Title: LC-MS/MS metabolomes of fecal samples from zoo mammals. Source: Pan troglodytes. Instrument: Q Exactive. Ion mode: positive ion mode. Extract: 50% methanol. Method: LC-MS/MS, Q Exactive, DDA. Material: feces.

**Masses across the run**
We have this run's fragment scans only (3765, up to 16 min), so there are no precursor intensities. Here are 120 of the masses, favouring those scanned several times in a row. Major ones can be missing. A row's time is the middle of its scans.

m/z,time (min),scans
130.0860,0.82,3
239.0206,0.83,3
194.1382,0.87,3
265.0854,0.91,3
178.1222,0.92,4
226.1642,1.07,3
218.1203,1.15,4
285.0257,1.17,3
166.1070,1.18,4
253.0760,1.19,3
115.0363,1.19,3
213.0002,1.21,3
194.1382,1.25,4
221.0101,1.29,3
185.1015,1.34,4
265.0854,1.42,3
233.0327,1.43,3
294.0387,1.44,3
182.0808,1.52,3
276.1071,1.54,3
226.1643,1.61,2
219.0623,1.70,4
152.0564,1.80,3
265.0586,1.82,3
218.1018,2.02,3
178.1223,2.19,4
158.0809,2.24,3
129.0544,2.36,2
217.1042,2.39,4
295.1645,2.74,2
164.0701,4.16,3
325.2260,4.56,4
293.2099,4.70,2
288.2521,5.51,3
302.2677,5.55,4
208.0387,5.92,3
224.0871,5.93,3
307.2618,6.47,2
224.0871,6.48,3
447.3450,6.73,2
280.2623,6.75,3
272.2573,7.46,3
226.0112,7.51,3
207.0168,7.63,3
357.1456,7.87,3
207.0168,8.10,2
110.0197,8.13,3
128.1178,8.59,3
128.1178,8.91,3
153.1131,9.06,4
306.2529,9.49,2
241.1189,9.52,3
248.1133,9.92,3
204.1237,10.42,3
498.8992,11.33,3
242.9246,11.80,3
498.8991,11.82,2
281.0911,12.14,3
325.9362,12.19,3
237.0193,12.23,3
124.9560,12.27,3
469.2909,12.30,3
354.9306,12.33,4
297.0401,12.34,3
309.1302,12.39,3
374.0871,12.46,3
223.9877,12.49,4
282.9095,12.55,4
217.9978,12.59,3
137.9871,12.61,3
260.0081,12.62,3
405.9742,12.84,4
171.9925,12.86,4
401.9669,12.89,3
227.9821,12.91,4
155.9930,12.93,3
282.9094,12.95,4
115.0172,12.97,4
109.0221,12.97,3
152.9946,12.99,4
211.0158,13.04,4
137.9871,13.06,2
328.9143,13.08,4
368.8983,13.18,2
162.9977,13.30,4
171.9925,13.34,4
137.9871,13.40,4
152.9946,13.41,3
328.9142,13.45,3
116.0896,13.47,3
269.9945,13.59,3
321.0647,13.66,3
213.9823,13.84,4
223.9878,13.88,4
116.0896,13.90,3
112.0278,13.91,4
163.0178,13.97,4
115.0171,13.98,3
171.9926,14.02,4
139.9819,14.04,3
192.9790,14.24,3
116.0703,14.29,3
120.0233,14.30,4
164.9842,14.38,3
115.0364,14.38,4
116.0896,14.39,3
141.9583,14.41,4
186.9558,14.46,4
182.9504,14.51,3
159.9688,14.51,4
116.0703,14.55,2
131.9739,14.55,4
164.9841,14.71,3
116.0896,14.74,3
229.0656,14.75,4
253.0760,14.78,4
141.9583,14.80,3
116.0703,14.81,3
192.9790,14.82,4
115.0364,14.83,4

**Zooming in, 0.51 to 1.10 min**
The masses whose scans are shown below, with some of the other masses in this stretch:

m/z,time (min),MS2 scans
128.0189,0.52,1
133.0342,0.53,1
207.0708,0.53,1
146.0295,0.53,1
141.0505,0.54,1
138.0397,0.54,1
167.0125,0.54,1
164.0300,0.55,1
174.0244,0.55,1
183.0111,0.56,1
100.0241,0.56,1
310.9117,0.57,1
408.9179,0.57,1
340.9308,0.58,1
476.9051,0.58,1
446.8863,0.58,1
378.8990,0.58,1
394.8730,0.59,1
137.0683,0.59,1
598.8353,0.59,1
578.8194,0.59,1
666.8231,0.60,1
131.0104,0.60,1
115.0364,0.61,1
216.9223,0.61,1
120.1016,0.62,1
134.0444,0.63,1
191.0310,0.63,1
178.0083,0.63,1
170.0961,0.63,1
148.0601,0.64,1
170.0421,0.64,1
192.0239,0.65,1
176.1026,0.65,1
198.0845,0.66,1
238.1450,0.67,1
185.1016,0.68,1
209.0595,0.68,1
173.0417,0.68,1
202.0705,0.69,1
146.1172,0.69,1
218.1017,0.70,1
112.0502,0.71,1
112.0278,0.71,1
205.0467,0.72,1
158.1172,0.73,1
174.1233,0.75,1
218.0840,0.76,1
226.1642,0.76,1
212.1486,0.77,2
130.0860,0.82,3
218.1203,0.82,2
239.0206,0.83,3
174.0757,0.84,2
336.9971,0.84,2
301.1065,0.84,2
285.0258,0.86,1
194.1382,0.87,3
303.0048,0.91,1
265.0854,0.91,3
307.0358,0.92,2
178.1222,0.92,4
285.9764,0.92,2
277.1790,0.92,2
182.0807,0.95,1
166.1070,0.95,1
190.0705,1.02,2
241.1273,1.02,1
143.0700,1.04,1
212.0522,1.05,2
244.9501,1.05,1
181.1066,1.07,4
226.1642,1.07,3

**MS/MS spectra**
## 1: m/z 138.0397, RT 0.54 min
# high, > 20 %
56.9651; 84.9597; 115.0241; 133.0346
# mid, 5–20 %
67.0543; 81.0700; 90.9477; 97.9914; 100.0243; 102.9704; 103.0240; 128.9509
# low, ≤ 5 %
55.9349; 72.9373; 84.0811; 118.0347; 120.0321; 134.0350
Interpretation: Formula: undetermined. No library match.

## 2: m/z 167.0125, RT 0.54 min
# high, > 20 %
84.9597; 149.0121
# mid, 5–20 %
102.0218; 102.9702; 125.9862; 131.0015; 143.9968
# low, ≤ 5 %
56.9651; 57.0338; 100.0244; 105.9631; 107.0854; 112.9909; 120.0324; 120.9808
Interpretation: Reads as inorganic or metal-containing ion. This scan alone may not settle the call.

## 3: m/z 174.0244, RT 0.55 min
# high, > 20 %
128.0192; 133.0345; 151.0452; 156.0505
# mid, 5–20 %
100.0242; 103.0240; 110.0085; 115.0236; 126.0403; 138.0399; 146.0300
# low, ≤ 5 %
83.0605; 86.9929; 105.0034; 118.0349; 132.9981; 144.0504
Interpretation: Probably not a sample metabolite as such: magnesium adduct ion, MgC5H7N2O2Na+.

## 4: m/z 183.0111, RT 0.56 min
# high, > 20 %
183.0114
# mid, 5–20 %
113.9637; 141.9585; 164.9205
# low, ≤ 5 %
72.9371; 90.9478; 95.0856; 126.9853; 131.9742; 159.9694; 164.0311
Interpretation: Reads as inorganic or metal-containing ion.

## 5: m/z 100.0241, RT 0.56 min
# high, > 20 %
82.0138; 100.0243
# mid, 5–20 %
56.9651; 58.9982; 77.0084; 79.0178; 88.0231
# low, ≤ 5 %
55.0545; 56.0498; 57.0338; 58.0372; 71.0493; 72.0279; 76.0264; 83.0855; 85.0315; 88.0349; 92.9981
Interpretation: Probably not a sample metabolite as such: magnesium adduct ion, MgC2H6NO2+.

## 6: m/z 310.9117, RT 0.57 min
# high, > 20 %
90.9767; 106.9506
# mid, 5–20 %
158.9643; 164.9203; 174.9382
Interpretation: Reads as inorganic or metal-containing ion.

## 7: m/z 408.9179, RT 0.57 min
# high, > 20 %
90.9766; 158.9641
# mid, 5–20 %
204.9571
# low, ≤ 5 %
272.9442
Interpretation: Reads as inorganic or metal-containing ion.

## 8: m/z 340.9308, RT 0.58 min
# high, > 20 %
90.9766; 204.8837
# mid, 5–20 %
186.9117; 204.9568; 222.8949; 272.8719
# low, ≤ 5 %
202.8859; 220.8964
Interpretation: Reads as inorganic or metal-containing ion.

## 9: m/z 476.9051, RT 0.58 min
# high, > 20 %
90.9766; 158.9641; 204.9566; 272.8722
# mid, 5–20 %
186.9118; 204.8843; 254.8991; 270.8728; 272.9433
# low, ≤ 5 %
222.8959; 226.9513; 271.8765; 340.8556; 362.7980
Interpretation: Reads as inorganic or metal-containing ion.

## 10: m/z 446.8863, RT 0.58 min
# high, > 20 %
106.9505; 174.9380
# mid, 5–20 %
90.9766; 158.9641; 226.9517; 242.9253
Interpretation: Reads as inorganic or metal-containing ion.

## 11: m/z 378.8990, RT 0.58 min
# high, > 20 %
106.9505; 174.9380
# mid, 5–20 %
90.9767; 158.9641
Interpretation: Reads as inorganic or metal-containing ion.

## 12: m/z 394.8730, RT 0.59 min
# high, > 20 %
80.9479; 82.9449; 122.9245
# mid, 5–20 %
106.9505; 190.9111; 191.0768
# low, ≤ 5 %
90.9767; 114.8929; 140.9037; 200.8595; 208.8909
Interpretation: Reads as inorganic or metal-containing ion.

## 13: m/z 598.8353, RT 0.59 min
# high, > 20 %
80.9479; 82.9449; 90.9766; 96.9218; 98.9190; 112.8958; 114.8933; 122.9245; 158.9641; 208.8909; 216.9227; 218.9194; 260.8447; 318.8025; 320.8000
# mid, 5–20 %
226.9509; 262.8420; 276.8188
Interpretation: Reads as inorganic or metal-containing ion.

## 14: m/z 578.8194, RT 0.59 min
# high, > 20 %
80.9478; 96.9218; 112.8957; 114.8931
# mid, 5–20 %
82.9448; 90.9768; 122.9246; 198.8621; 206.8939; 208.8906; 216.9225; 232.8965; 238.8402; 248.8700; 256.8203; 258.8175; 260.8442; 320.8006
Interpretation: Reads as inorganic or metal-containing ion.

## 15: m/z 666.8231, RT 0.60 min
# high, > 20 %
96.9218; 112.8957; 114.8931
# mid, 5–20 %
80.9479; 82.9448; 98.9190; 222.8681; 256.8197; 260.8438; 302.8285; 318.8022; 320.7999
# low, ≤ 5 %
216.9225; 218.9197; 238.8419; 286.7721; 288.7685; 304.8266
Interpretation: Reads as inorganic or metal-containing ion.

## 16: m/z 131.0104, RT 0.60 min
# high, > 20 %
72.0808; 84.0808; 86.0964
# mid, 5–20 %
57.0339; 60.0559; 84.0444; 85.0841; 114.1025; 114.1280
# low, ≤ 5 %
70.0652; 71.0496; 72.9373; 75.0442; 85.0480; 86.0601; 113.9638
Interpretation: Formula: undetermined. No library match.

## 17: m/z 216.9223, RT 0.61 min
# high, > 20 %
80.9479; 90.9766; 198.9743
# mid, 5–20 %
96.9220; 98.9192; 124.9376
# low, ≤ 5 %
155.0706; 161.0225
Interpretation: Reads as inorganic or metal-containing ion.

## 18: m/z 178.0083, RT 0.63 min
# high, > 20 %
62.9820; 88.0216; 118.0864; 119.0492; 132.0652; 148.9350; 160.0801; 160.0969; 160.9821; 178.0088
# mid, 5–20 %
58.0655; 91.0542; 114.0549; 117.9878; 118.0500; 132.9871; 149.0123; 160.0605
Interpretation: Reads as inorganic or metal-containing ion. This scan alone may not settle the call.

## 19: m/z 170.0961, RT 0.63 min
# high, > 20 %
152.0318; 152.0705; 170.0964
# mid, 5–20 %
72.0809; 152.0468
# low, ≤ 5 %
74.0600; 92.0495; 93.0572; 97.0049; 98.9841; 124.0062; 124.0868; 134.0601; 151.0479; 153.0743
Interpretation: Best ion formula, uncertain: C12H12N+. This scan alone may not settle the call.

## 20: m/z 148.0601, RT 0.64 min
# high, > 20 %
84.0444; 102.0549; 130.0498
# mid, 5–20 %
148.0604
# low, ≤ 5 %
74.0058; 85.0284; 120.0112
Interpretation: Neutral formula C5H9NO4 ([M+H]+); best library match glutamic acid, SMILES NC(CCC(=O)O)C(=O)O. Compound class: Carboxylic acids and derivatives.
Peaks: 148.0604: C5H10NO4+ (precursor); 130.0498: C5H8NO3+ (loss of H2O); 102.0549: C4H8NO2+ (loss of CH2O2); 85.0284: C4H5O2+ (loss of CH5NO2); 84.0444: C4H6NO+ (loss of CH2O2 + H2O)

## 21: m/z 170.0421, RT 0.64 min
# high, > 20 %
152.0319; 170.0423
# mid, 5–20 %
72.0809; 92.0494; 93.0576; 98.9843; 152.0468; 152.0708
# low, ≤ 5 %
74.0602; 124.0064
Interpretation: Appears at about the same time as scan 20, and together they fit one molecule, C5H9NO4, as [M+H]+ there and [M+Na]+ here. Likely glutamic acid, NC(CCC(=O)O)C(=O)O (C5H9NO4, [M+Na]+). Likely class: Carboxylic acids and derivatives.
Ranked candidates for C5H9NO4 [M+Na]+: glutamic acid, NC(CCC(=O)O)C(=O)O (88%); not listed (12%)
Peaks: 170.0423: C5H9NNaO4+ (precursor); 152.0319: C5H7NNaO3+ (loss of H2O)

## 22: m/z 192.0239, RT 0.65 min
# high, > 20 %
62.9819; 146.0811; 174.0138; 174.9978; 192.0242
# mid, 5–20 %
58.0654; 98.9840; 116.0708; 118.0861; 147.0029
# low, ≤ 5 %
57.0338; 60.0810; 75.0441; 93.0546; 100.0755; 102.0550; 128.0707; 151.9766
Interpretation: Appears at about the same time as scan 20, and together they fit one molecule, C5H9NO4, as [M+H]+ there and [M+2Na-H]+ here. From this scan alone: Neutral losses: NH3 to 174.9978, H2O to 174.0138, CH3NO to 147.0029, C5H7NO3 to 62.9819. Formula: undetermined. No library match.

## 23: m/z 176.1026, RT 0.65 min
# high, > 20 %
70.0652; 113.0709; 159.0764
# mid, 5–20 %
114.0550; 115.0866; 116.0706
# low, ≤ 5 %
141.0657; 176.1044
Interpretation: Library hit: Citrulline; C6H13N3O3; [M+H]+; NC(=O)NCCCC(N)C(=O)O. Class: Organic acids and derivatives / Carboxylic acids and derivatives.
Peaks: 176.1044: C6H14N3O3+ (precursor); 159.0764: C6H11N2O3+ (loss of NH3); 141.0657: C6H9N2O2+ (loss of H2O + NH3); 116.0706: C5H10NO2+ (*CCCC(N)C(=O)O); 115.0866: C5H11N2O+ (loss of CH3NO2); 114.0550: C5H8NO2+ (loss of CH6N2O); 113.0709: C5H9N2O+ (loss of CH5NO2); 70.0652: C4H8N+

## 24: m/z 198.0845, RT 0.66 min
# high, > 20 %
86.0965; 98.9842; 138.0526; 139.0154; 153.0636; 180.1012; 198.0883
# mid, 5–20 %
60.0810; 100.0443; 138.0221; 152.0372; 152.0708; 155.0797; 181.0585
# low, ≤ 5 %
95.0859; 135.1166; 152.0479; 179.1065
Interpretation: Elutes with scan 23, and the two masses fit one molecule, C6H13N3O3, as [M+H]+ there and [M+Na]+ here. Without that clue: Neutral losses: NH3 to 181.0585, CH3NO to 153.0636. Small ions: 60.0810 C3H10N+. Formula: undetermined. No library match.

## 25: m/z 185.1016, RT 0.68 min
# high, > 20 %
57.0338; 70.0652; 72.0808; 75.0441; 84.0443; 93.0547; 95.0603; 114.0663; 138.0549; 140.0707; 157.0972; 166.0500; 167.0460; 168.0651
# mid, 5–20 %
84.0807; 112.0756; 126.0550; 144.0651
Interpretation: Possibly a dimer of the ion at 93.0547. Small ions: 157.0972 C7H13N2O2+, 140.0707 C7H10NO2+, 138.0549 C7H8NO2+, 126.0550 C6H8NO2+, 114.0663 C4H8N3O+, 112.0756 C6H10NO+, 95.0603 C5H7N2+, 93.0547 C3H9O3+, 84.0807 C5H10N+, 84.0443 C4H6NO+, 72.0808 C4H10N+, 70.0652 C4H8N+, 57.0338 C3H5O+. Often a marker: 84.0807 (lysine or pipecolate immonium), 84.0443 (glutamate or glutamine fragment), 70.0652 (proline immonium); isomers are possible. Formula: undetermined. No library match.

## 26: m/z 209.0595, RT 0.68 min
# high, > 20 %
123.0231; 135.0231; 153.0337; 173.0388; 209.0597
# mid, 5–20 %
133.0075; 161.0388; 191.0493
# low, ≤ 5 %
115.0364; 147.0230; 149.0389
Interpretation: Probably not a sample metabolite as such: calcium adduct ion, CaC8H13N2O2+. This scan alone may not settle the call.

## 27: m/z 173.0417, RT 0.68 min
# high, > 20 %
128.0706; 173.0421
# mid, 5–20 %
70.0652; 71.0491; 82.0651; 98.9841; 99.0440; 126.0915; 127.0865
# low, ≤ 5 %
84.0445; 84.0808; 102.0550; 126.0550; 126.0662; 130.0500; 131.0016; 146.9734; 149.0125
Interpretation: Small ions: 71.0491 C4H7O+. Formula: undetermined. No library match.

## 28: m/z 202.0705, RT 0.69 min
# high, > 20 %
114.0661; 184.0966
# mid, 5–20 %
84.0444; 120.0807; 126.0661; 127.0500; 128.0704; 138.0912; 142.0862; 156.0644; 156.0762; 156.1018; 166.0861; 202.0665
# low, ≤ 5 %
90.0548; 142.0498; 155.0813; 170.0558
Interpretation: Best ion formula, uncertain: C8H12NO5+. The call may need more than this one scan.

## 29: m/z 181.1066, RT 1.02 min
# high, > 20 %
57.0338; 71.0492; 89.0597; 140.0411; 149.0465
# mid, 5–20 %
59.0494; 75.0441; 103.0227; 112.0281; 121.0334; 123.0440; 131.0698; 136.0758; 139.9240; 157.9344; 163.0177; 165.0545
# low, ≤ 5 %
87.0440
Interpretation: Likely formula C7H16O5 ([M+H]+, ion C7H17O5+). Some main peaks are unassigned, so the spectrum may be mixed.

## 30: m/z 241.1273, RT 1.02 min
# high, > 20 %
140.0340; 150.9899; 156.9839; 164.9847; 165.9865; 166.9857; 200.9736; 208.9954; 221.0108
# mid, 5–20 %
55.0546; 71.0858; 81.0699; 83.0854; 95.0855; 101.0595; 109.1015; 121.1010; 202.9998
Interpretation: Best ion formula, uncertain: C9H21O7+. This scan alone may not settle the call. Some main peaks are unassigned, so the spectrum may be mixed.

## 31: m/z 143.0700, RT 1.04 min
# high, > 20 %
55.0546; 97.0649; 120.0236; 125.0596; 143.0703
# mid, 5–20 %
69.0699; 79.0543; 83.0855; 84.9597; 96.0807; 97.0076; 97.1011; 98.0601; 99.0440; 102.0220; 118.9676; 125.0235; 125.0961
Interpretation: Composition C7H11O3+; not identified further.

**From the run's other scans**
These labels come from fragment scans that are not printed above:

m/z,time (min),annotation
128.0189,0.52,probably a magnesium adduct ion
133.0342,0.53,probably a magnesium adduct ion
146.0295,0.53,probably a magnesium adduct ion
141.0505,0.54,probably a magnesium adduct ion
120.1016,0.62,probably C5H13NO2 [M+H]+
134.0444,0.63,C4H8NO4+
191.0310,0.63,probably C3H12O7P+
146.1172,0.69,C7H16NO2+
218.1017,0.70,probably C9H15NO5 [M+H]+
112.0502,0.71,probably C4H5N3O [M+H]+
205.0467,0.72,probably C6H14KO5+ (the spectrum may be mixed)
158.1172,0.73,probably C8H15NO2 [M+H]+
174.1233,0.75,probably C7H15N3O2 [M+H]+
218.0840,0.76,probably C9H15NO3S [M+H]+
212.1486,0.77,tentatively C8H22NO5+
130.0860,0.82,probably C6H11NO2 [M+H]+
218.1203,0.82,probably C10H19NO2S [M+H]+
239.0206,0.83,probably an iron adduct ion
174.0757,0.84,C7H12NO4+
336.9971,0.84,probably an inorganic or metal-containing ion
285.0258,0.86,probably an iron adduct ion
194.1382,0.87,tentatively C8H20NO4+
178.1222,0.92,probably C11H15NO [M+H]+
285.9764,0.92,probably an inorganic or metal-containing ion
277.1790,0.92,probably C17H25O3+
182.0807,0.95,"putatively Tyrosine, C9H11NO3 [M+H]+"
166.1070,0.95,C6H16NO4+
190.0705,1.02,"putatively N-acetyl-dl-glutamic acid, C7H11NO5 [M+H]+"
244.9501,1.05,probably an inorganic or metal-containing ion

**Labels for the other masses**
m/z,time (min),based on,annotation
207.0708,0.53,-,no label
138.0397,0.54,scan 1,no label
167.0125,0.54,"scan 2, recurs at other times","probably an inorganic or metal-containing ion (perhaps background, or a peak's tail)"
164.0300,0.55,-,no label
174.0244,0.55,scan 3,probably a magnesium adduct ion
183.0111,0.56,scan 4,probably an inorganic or metal-containing ion
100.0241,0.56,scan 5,probably a magnesium adduct ion
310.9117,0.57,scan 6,probably an inorganic or metal-containing ion
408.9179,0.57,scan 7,probably an inorganic or metal-containing ion
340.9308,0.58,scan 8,probably an inorganic or metal-containing ion
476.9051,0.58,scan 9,probably an inorganic or metal-containing ion
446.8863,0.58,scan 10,probably an inorganic or metal-containing ion
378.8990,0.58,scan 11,probably an inorganic or metal-containing ion
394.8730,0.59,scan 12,probably an inorganic or metal-containing ion
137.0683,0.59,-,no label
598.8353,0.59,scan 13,probably an inorganic or metal-containing ion
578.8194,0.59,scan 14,probably an inorganic or metal-containing ion
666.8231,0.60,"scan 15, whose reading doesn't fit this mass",no label
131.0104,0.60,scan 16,no label
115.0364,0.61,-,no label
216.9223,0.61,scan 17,probably an inorganic or metal-containing ion
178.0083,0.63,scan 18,probably an inorganic or metal-containing ion
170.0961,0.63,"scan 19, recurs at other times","tentatively C12H12N+ (perhaps background, or a peak's tail)"
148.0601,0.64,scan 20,"putatively glutamic acid, C5H9NO4 [M+H]+"
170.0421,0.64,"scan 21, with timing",probably [M+Na]+ of the molecule that gives 148.0601 (putatively glutamic acid)
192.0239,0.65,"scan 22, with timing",probably [M+2Na-H]+ of the molecule that gives 148.0601 (putatively glutamic acid)
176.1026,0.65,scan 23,"putatively Citrulline, C6H13N3O3 [M+H]+"
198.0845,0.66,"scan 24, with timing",probably [M+Na]+ of the molecule that gives 176.1026 (putatively Citrulline)
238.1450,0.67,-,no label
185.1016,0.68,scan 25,no label
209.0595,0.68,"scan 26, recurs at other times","probably a calcium adduct ion (perhaps background, or a peak's tail)"
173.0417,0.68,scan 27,no label
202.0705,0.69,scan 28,tentatively C8H12NO5+
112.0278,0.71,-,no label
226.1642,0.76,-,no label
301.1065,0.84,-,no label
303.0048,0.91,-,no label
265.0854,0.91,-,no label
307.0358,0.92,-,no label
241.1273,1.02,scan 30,tentatively C9H21O7+ (the spectrum may be mixed)
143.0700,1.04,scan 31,probably C7H11O3+
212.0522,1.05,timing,probably [M+Na]+ of the molecule that gives 190.0705 (putatively N-acetyl-dl-glutamic acid)
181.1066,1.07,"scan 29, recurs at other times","probably C7H16O5 [M+H]+ (the spectrum may be mixed) (perhaps background, or a peak's tail)"
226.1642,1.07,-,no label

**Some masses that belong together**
- At 0.64 min, 3 masses probably come from one molecule, putatively glutamic acid (C5H9NO4): 148.0601 [M+H]+, 170.0421 [M+Na]+ and 192.0239 [M+2Na-H]+.
- At 0.65 min, 2 masses probably come from one molecule, putatively Citrulline (C6H13N3O3): 176.1026 [M+H]+ and 198.0845 [M+Na]+.
- At 1.02 min, 2 masses probably come from one molecule, putatively N-acetyl-dl-glutamic acid (C7H11NO5): 190.0705 [M+H]+ and 212.0522 [M+Na]+.